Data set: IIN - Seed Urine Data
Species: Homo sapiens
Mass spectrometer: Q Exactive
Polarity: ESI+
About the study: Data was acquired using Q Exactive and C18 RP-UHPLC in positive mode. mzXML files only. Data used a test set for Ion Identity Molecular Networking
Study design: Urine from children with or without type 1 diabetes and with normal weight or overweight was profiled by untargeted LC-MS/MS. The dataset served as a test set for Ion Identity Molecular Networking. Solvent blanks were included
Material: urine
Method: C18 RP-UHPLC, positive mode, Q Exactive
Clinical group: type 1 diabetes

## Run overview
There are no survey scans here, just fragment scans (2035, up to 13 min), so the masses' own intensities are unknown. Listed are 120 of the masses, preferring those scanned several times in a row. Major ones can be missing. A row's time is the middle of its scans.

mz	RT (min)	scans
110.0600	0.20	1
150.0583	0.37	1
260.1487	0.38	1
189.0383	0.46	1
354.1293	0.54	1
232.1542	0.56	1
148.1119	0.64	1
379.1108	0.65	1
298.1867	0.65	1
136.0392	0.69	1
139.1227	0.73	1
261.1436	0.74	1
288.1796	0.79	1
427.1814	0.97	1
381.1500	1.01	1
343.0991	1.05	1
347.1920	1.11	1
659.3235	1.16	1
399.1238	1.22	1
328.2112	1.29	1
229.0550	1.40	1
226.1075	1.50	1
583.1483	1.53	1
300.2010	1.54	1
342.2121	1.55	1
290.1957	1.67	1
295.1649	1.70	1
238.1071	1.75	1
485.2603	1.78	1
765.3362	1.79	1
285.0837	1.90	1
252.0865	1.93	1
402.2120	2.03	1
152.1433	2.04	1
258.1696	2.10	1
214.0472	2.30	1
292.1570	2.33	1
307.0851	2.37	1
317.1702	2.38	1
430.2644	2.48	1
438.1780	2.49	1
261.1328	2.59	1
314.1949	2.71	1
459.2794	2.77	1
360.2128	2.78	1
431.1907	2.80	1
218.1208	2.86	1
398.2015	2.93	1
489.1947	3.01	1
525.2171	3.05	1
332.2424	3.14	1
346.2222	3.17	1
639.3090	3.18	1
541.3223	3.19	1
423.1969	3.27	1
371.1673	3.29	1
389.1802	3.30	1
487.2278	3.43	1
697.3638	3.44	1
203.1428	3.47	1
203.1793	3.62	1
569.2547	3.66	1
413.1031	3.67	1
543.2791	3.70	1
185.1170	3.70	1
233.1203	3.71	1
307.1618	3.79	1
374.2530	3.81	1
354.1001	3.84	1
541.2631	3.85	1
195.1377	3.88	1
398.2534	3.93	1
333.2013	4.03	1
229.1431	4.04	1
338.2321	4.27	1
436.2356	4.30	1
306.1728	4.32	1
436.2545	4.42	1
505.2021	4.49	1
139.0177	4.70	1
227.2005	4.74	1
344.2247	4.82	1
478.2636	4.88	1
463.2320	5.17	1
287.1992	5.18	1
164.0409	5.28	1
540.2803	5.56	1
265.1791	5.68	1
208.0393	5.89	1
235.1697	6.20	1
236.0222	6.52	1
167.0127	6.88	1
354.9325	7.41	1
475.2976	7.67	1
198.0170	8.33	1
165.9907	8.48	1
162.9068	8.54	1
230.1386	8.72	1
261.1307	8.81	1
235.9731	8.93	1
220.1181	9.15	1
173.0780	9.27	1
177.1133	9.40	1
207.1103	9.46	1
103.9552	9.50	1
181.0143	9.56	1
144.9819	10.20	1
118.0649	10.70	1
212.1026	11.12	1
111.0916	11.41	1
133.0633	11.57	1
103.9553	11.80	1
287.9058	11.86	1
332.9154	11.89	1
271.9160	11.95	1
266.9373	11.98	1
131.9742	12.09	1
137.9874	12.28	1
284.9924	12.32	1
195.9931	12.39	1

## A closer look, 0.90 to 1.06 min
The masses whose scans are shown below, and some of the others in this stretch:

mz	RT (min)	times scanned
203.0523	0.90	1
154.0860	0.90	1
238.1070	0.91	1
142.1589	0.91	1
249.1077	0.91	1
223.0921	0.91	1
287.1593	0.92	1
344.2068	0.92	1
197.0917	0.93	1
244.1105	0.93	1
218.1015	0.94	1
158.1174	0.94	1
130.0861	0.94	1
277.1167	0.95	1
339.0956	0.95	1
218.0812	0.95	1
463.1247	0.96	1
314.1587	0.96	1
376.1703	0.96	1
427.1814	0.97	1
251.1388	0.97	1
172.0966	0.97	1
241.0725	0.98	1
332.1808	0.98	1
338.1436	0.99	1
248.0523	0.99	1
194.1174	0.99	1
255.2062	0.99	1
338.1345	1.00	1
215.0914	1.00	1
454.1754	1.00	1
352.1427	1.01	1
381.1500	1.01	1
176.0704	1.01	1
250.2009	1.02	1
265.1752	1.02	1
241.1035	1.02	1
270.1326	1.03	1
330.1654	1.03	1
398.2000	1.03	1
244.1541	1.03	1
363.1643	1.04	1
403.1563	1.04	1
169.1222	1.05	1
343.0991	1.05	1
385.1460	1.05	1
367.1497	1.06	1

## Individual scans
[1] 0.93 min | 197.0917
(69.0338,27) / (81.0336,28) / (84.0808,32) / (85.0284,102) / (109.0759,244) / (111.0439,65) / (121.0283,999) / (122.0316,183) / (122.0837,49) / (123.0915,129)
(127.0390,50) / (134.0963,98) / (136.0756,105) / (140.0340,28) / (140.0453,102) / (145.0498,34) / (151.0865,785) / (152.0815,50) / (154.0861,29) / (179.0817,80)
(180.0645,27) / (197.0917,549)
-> The ion is C9H13N2O3+. Estimated probability 0.99.
Peaks: m/z 85.0284 C4H5O2+ loss of C5H8N2O; m/z 109.0759 C6H9N2+ loss of C3H4O3; m/z 111.0439 C6H7O2+ loss of C3H6N2O; m/z 121.0283 C7H5O2+ loss of C2H8N2O; m/z 123.0915 C7H11N2+ loss of C2H2O3; m/z 127.0390 C6H7O3+ loss of C3H6N2; m/z 136.0756 C8H10NO+ loss of CH3NO2; m/z 151.0865 C8H11N2O+ loss of CH2O2; m/z 179.0817 C9H11N2O2+ loss of H2O; m/z 197.0917 C9H13N2O3+ precursor

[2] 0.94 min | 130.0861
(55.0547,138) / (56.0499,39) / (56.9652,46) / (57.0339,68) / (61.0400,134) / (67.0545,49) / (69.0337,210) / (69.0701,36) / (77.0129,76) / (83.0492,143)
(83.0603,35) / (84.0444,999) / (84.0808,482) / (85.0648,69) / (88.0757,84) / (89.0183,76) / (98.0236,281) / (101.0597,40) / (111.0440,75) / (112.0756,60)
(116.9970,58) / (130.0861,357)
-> C6H12NO2+; most likely C6H11NO2 as [M+H]+. No structure assigned. Estimated probability 0.79.
Peaks: m/z 55.0547 C4H7+ loss of C2H5NO2; m/z 57.0339 C3H5O+ loss of C3H7NO; m/z 67.0545 C5H7+ loss of CH5NO2; m/z 69.0337 C4H5O+ loss of C2H7NO; m/z 83.0492 C5H7O+ loss of CH5NO; m/z 84.0444 C4H6NO+ loss of C2H6O; m/z 84.0808 C5H10N+ loss of CH2O2; m/z 85.0648 C5H9O+ loss of CH3NO; m/z 88.0757 C4H10NO+ loss of C2H2O; m/z 112.0756 C6H10NO+ loss of H2O; m/z 130.0861 C6H12NO2+ precursor

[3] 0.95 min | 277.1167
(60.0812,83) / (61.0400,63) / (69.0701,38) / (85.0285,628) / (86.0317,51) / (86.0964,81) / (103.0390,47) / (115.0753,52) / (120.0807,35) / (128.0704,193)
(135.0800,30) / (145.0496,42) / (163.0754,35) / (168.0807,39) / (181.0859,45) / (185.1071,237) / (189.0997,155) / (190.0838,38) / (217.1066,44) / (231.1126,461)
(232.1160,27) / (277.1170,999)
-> By mass alone: 145.0496 C6H9O4+, 128.0704 C6H10NO2+, 120.0807 C8H10N+, 115.0753 C6H11O2+, 103.0390 C4H7O3+, 86.0964 C5H12N+, 85.0285 C4H5O2+, 69.0701 C5H9+, 60.0812 C3H10N+. No formula scored well. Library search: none.

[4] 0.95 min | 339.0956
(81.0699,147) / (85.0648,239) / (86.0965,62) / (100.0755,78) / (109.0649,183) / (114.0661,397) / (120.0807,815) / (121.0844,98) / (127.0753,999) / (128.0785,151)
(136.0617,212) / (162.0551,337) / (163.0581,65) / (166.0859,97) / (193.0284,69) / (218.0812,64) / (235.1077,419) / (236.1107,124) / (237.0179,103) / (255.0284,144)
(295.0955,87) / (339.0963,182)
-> By mass alone: 136.0617 C5H6N5+, 127.0753 C7H11O2+, 120.0807 C8H10N+, 114.0661 C4H8N3O+, 109.0649 C7H9O+, 100.0755 C5H10NO+, 86.0965 C5H12N+, 85.0648 C5H9O+, 81.0699 C6H9+. No formula scored well. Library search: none.

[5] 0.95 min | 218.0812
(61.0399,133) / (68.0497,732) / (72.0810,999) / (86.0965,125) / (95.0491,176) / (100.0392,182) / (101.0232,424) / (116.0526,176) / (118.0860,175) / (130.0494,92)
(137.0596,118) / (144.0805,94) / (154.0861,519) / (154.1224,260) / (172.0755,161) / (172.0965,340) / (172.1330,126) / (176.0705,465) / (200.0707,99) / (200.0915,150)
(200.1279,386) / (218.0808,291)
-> Ion formula probably C12H12NO3+. This scan alone may not settle the call.

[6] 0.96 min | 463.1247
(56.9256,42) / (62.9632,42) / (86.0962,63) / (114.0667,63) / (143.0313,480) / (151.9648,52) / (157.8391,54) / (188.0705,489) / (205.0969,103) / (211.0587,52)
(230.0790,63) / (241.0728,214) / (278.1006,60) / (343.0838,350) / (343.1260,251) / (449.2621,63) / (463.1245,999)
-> [M+Na]+ of C18H24N4O7S; best candidate, uncertain: Cc1cc(C)nc(NS(=O)(=O)c2ccc(NC3OC(CO)C(O)C(O)C3O)cc2)n1. Estimated probability 0.61. Class: Benzene and substituted derivatives. This ion alone may not settle the call.
Peaks: m/z 86.0962 C5H12N+; m/z 114.0667 C4H8N3O+; m/z 143.0313 C4H8NaO4+; m/z 151.9648 C2H2NO5S+; m/z 205.0969 C11H13N2O2+; m/z 211.0587 C9H8N4NaO+; m/z 230.0790 C11H13NNaO3+; m/z 343.1260 C16H20N2NaO5+ loss of C2H4N2O2S; m/z 463.1245 C18H24N4NaO7S+ precursor

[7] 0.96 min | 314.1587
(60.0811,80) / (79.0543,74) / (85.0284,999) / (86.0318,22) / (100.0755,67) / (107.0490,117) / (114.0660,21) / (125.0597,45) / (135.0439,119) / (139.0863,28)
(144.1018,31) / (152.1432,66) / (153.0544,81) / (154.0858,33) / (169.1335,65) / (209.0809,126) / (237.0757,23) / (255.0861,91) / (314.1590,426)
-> The ion is C15H24NO6+. Estimated probability 1.00.
Peaks: m/z 60.0811 C3H10N+; m/z 79.0543 C6H7+; m/z 85.0284 C4H5O2+; m/z 100.0755 C5H10NO+; m/z 107.0490 C7H7O+; m/z 125.0597 C7H9O2+ loss of C8H15NO4; m/z 135.0439 C8H7O2+ loss of C7H17NO4; m/z 152.1432 C10H18N+ loss of C5H6O6; m/z 153.0544 C8H9O3+ loss of C7H15NO3; m/z 209.0809 C11H13O4+ loss of C4H11NO2; m/z 255.0861 C12H15O6+ loss of C3H9N; m/z 314.1590 C15H24NO6+ precursor

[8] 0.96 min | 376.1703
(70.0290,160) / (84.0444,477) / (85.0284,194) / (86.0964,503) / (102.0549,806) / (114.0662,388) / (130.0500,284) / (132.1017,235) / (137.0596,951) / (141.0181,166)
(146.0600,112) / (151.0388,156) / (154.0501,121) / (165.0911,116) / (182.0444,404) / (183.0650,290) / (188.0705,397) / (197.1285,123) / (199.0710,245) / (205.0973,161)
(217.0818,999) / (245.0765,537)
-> Tentatively Leu-Asp-Glu, CC(C)CC(N)C(=O)NC(CC(=O)O)C(=O)NC(CCC(=O)O)C(=O)O or a related isomer (C15H25N3O8, [M+H]+). Estimated probability 0.51. Class: Polypeptides.
Peaks: m/z 70.0290 C3H4NO+; m/z 84.0444 C4H6NO+; m/z 85.0284 C4H5O2+; m/z 86.0964 C5H12N+; m/z 102.0549 C4H8NO2+; m/z 114.0662 C4H8N3O+; m/z 130.0500 C5H8NO3+; m/z 132.1017 C6H14NO2+; m/z 137.0596 C8H9O2+; m/z 141.0181 C6H5O4+; m/z 146.0600 C9H8NO+; m/z 151.0388 C8H7O3+; m/z 154.0501 C7H8NO3+; m/z 165.0911 C10H13O2+; m/z 182.0444 C8H8NO4+ loss of C7H18N2O4; m/z 183.0650 C9H11O4+ loss of C6H15N3O4; m/z 188.0705 C11H10NO2+; m/z 197.1285 C10H17N2O2+ loss of C5H9NO6; m/z 199.0710 C8H11N2O4+ loss of C7H15NO4; m/z 205.0973 C11H13N2O2+; m/z 217.0818 C8H13N2O5+ loss of C7H13NO3; m/z 245.0765 C9H13N2O6+ loss of C6H13NO2

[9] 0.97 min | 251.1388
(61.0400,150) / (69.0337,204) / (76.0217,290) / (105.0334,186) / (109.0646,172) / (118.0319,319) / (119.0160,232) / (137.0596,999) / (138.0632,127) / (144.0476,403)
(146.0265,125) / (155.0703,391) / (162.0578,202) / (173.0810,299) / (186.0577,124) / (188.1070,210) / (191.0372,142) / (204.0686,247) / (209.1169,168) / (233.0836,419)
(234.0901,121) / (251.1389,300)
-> [M+H]+ of C13H18N2O3; best candidate, uncertain: 2-amino-6-(phenylformamido)hexanoic acid, NC(CCCCNC(=O)c1ccccc1)C(=O)O.

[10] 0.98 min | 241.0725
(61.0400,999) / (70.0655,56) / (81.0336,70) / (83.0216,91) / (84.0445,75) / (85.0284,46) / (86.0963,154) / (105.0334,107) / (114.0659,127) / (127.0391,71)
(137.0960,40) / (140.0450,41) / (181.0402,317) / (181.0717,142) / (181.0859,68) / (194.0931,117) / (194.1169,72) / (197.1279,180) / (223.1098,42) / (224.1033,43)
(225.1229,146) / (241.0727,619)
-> By mass alone: 127.0391 C6H7O3+, 86.0963 C5H12N+, 84.0445 C4H6NO+, 81.0336 C5H5O+, 70.0655 C4H8N+. No formula scored well. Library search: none.

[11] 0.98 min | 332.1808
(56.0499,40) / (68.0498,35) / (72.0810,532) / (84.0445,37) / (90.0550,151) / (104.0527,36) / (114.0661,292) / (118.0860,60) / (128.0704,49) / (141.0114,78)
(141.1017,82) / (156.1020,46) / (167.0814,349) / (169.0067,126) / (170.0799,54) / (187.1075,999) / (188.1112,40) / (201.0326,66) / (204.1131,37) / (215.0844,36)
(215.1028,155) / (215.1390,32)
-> Tentatively Asp-Val-Val, CC(C)C(NC(=O)C(NC(=O)C(N)CC(=O)O)C(C)C)C(=O)O or a related isomer (C14H25N3O6, [M+H]+). Estimated probability 0.51.
Chance of each structure for C14H25N3O6 [M+H]+: Asp-Val-Val, CC(C)C(NC(=O)C(NC(=O)C(N)CC(=O)O)C(C)C)C(=O)O, p=16%; Val-Asp-Val, CC(C)C(N)C(=O)NC(CC(=O)O)C(=O)NC(C(=O)O)C(C)C, p=3%; other, p=81%
Peaks: m/z 56.0499 C3H6N+; m/z 72.0810 C4H10N+; m/z 90.0550 C3H8NO2+; m/z 114.0661 C4H8N3O+; m/z 118.0860 C5H12NO2+; m/z 128.0704 C6H10NO2+; m/z 141.1017 C7H13N2O+ loss of C7H13NO5; m/z 156.1020 C8H14NO2+ loss of C6H12N2O4; m/z 167.0814 C8H11N2O2+ loss of C6H15NO4; m/z 187.1075 C8H15N2O3+ loss of C6H11NO3; m/z 215.1028 C9H15N2O4+ loss of C5H11NO2

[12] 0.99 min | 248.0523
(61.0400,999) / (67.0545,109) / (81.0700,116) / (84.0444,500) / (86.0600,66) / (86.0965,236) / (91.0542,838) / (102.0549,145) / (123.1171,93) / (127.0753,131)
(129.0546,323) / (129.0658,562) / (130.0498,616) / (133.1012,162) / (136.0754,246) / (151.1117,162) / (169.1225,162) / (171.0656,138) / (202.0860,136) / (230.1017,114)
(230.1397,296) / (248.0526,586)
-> By mass alone: 136.0754 C8H10NO+, 130.0498 C5H8NO3+, 129.0658 C5H9N2O2+, 129.0546 C6H9O3+, 102.0549 C4H8NO2+, 91.0542 C7H7+, 86.0600 C4H8NO+, 84.0444 C4H6NO+, 81.0700 C6H9+, 67.0545 C5H7+. No formula scored well. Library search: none.

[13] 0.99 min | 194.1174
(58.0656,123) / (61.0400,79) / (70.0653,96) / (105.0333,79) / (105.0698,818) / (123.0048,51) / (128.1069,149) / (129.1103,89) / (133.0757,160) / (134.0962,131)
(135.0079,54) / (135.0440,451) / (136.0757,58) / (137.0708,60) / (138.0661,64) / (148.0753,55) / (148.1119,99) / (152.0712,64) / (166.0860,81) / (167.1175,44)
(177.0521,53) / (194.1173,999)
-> C11H16NO2+; most likely C11H15NO2 as [M+H]+. No structure assigned. Estimated probability 0.90.
Peaks: m/z 58.0656 C3H8N+ loss of C8H8O2; m/z 70.0653 C4H8N+ loss of C7H8O2; m/z 105.0333 C7H5O+ loss of C4H11NO; m/z 105.0698 C8H9+ loss of C3H7NO2; m/z 128.1069 C7H14NO+ loss of C4H2O; m/z 134.0962 C9H12N+ loss of C2H4O2; m/z 135.0440 C8H7O2+ loss of C3H9N; m/z 136.0757 C8H10NO+ loss of C3H6O; m/z 148.0753 C9H10NO+ loss of C2H6O; m/z 148.1119 C10H14N+ loss of CH2O2; m/z 152.0712 C8H10NO2+ loss of C3H6; m/z 166.0860 C9H12NO2+ loss of C2H4; m/z 194.1173 C11H16NO2+ precursor

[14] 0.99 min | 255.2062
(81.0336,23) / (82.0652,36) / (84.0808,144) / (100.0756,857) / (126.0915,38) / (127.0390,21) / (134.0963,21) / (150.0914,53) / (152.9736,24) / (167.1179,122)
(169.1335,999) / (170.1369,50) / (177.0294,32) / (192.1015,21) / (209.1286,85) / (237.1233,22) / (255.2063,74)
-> Ion formula probably C14H27N2O2+. Estimated probability 0.77.
Peaks: m/z 84.0808 C5H10N+ loss of C9H17NO2; m/z 100.0756 C5H10NO+ loss of C9H17NO; m/z 167.1179 C9H15N2O+ loss of C5H12O; m/z 169.1335 C9H17N2O+ loss of C5H10O; m/z 255.2063 C14H27N2O2+ precursor

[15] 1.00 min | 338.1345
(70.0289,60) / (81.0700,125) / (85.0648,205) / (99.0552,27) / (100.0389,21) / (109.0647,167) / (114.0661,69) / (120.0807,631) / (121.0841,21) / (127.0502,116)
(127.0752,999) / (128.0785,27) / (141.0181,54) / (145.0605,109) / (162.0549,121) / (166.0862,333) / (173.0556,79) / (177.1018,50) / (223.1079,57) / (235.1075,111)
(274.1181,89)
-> Tentatively Asp-Gly-Phe, NC(CC(=O)O)C(=O)NCC(=O)NC(Cc1ccccc1)C(=O)O or a related isomer (C15H19N3O6, [M+H]+). Estimated probability 0.51.
Chance of each structure for C15H19N3O6 [M+H]+: Asp-Gly-Phe, NC(CC(=O)O)C(=O)NCC(=O)NC(Cc1ccccc1)C(=O)O, p=22%; other, p=78%
Peaks: m/z 70.0289 C3H4NO+; m/z 81.0700 C6H9+; m/z 85.0648 C5H9O+; m/z 109.0647 C7H9O+; m/z 114.0661 C4H8N3O+; m/z 120.0807 C8H10N+; m/z 127.0502 C5H7N2O2+; m/z 127.0752 C7H11O2+; m/z 141.0181 C6H5O4+ loss of C9H15N3O2; m/z 145.0605 C5H9N2O3+ loss of C10H11NO3; m/z 162.0549 C9H8NO2+ loss of C6H12N2O4; m/z 166.0862 C9H12NO2+ loss of C6H8N2O4; m/z 173.0556 C6H9N2O4+ loss of C9H11NO2; m/z 177.1018 C10H13N2O+ loss of C5H7NO5; m/z 223.1079 C11H15N2O3+ loss of C4H5NO3; m/z 235.1075 C12H15N2O3+ loss of C3H5NO3; m/z 274.1181 C14H16N3O3+ loss of CH2O2 + H2O

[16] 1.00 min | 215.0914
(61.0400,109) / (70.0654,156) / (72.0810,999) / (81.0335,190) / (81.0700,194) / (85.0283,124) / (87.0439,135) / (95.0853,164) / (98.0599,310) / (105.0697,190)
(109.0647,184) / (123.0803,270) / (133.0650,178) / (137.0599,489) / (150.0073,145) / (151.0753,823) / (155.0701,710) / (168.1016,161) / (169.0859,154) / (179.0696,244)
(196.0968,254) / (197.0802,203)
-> Neutral losses: H2O to 197.0802, 2 H2O to 179.0696, C2H4O2 to 155.0701, CH2O2 + H2O to 151.0753. By mass alone: 155.0701 C8H11O3+, 151.0753 C9H11O2+, 137.0599 C8H9O2+, 123.0803 C8H11O+, 109.0647 C7H9O+, 105.0697 C8H9+, 98.0599 C5H8NO+, 95.0853 C7H11+, 87.0439 C4H7O2+, 85.0283 C4H5O2+, 81.0700 C6H9+, 81.0335 C5H5O+, 72.0810 C4H10N+, 70.0654 C4H8N+. No formula scored well. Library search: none.

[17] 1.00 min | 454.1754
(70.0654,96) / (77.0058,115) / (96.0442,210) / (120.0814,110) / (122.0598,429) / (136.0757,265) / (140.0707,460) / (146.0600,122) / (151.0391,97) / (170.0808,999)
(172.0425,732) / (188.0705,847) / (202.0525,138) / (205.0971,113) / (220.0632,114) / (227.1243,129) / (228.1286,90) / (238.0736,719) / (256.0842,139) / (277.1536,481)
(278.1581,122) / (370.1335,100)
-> By mass alone: 170.0808 C8H12NO3+, 140.0707 C7H10NO2+, 136.0757 C8H10NO+, 122.0598 C7H8NO+, 96.0442 C5H6NO+, 70.0654 C4H8N+. No formula scored well. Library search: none.

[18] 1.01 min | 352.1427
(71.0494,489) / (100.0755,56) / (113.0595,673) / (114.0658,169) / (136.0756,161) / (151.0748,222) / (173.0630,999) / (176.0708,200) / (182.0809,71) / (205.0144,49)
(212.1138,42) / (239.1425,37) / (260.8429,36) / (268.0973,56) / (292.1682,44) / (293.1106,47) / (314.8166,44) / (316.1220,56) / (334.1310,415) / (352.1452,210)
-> By mass alone: 136.0756 C8H10NO+, 113.0595 C6H9O2+, 100.0755 C5H10NO+, 71.0494 C4H7O+. Ranked ion formulas (unconfirmed): C14H26NO7S+, score 0.11. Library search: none.

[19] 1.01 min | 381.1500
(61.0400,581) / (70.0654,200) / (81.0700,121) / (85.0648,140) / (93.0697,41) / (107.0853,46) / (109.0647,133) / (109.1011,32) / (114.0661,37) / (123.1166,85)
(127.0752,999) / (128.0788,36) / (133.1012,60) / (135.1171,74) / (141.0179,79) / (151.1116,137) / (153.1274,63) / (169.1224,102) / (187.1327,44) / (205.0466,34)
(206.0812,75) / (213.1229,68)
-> Ranked ion formulas (unconfirmed): C14H25N2O10+, score 0.82. If right, neutral C14H24N2O10, [M+H]+. Assuming C14H25N2O10+: fragments: 213.1229 C10H17N2O3+, 206.0812 C11H12NO3+, 187.1327 C10H19O3+, 169.1224 C10H17O2+, 153.1274 C10H17O+, 151.1116 C10H15O+, 141.0179 C6H5O4+, 135.1171 C10H15+, 133.1012 C10H13+, 127.0752 C7H11O2+, 123.1166 C9H15+, 109.0647 C7H9O+, 107.0853 C8H11+, 93.0697 C7H9+, 85.0648 C5H9O+, 81.0700 C6H9+, 70.0654 C4H8N+. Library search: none.

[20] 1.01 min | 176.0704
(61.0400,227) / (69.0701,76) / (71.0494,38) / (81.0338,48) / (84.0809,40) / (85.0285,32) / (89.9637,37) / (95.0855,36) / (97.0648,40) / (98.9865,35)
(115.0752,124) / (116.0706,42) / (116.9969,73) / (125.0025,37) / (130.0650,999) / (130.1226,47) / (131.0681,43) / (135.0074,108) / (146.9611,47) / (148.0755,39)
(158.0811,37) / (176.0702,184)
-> C10H10NO2+; most likely C10H9NO2 as [M+H]+. No structure assigned. Estimated probability 0.97.
Chance of each structure for C10H9NO2 [M+H]+: Indole-3-acetic acid, O=C(O)Cc1c[nH]c2ccccc12, p=14%; other, p=86%
Peaks: m/z 81.0338 C5H5O+ loss of C5H5NO; m/z 130.0650 C9H8N+ loss of CH2O2; m/z 176.0702 C10H10NO2+ precursor

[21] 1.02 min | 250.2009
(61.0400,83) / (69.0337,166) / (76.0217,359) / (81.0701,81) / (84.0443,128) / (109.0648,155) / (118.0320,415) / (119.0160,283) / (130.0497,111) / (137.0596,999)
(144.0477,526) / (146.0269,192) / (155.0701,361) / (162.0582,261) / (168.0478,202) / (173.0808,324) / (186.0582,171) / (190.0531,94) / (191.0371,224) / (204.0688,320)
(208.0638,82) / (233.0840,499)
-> No formula scored well. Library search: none.

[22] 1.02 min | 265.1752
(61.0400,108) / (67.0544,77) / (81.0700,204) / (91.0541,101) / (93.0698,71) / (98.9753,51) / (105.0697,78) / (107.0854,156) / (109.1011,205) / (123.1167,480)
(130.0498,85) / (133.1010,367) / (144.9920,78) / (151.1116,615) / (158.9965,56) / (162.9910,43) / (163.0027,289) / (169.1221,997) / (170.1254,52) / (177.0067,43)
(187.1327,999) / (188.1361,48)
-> By mass alone: 81.0700 C6H9+, 67.0544 C5H7+. Ranked ion formulas (unconfirmed): C11H25N2O5+, score 0.36. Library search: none.

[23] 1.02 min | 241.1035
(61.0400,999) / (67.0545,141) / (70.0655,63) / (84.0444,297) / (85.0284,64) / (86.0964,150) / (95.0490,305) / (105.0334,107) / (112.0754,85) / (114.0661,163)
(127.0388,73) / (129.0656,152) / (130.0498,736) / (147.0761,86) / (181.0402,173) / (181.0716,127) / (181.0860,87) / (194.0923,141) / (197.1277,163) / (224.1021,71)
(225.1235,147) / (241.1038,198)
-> Ion formula probably C7H17N2O7+. This ion alone may not settle the call. Estimated probability 0.64.
Peaks: m/z 67.0545 C5H7+; m/z 70.0655 C4H8N+ loss of C3H9NO7; m/z 84.0444 C4H6NO+; m/z 85.0284 C4H5O2+; m/z 86.0964 C5H12N+ loss of C2H5NO7; m/z 95.0490 C6H7O+; m/z 112.0754 C6H10NO+; m/z 127.0388 C6H7O3+; m/z 129.0656 C5H9N2O2+; m/z 130.0498 C5H8NO3+; m/z 147.0761 C5H11N2O3+ loss of C2H6O4; m/z 241.1038 C7H17N2O7+ precursor

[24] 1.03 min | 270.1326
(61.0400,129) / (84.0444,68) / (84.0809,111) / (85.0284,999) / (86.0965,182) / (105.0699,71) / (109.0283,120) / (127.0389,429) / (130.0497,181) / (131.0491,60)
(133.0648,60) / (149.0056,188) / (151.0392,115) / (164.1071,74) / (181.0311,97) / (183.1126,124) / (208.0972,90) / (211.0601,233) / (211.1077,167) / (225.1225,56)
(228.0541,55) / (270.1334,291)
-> Ion formula probably C13H20NO5+. Estimated probability 0.74.
Peaks: m/z 84.0444 C4H6NO+ loss of C9H14O4; m/z 84.0809 C5H10N+ loss of C8H10O5; m/z 85.0284 C4H5O2+ loss of C9H15NO3; m/z 86.0965 C5H12N+ loss of C8H8O5; m/z 105.0699 C8H9+ loss of C5H11NO5; m/z 109.0283 C6H5O2+ loss of C7H15NO3; m/z 127.0389 C6H7O3+ loss of C7H13NO2; m/z 130.0497 C5H8NO3+ loss of C8H12O2; m/z 131.0491 C9H7O+; m/z 133.0648 C9H9O+ loss of C4H11NO4; m/z 151.0392 C8H7O3+ loss of C5H13NO2; m/z 164.1071 C10H14NO+ loss of C3H6O4; m/z 208.0972 C11H14NO3+ loss of C2H6O2; m/z 211.0601 C10H11O5+ loss of C3H9N; m/z 270.1334 C13H20NO5+ precursor

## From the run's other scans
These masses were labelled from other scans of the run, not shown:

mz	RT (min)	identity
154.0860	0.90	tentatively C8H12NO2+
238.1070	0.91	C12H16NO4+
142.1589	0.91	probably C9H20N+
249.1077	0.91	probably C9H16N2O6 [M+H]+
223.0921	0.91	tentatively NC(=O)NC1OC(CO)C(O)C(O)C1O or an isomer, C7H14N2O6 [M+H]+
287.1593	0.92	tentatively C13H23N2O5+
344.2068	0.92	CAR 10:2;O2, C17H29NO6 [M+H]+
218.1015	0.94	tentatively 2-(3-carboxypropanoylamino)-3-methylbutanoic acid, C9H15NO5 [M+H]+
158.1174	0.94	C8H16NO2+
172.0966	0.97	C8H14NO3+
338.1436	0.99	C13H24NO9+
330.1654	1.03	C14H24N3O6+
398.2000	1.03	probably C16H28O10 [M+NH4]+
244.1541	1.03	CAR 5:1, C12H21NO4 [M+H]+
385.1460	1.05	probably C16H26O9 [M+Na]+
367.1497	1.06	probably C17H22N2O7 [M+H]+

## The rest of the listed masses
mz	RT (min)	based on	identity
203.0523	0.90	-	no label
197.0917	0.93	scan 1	C9H13N2O3+
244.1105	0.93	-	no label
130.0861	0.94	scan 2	probably C6H11NO2 [M+H]+
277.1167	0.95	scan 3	no label
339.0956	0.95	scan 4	no label
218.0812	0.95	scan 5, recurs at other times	tentatively C12H12NO3+ (perhaps background, or a peak's tail)
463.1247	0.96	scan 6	tentatively Cc1cc(C)nc(NS(=O)(=O)c2ccc(NC3OC(CO)C(O)C(O)C3O)cc2)n1, C18H24N4O7S [M+Na]+
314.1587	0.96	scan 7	C15H24NO6+, in a PEG-type series, so probably a contaminant
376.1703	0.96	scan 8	tentatively Leu-Asp-Glu or an isomer, C15H25N3O8 [M+H]+
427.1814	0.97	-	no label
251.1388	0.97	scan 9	tentatively 2-amino-6-(phenylformamido)hexanoic acid, C13H18N2O3 [M+H]+
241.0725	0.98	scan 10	no label
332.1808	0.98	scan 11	tentatively Asp-Val-Val or an isomer, C14H25N3O6 [M+H]+
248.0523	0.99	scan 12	no label
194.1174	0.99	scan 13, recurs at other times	probably C11H15NO2 [M+H]+ (perhaps background, or a peak's tail)
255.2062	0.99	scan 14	tentatively C14H27N2O2+
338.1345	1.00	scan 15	tentatively Asp-Gly-Phe or an isomer, C15H19N3O6 [M+H]+
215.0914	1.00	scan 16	no label
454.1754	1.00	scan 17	no label
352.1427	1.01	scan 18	no label
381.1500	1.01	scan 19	no label
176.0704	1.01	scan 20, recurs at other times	probably C10H9NO2 [M+H]+ (perhaps background, or a peak's tail)
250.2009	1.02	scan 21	no label
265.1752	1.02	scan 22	no label
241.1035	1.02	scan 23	tentatively C7H17N2O7+
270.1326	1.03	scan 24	tentatively C13H20NO5+, in a PEG-type series, so probably a contaminant
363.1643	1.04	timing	probably [M+H-H2O]+ of the molecule that gives 398.2000 (C16H28O10)
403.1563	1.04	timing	probably [M+Na]+ of the molecule that gives 398.2000 (C16H28O10)
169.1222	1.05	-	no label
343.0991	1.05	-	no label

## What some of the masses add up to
- At 1.03 min, 3 masses probably come from one molecule, C16H28O10: 398.2000 [M+NH4]+, 403.1563 [M+Na]+ and 363.1643 [M+H-H2O]+.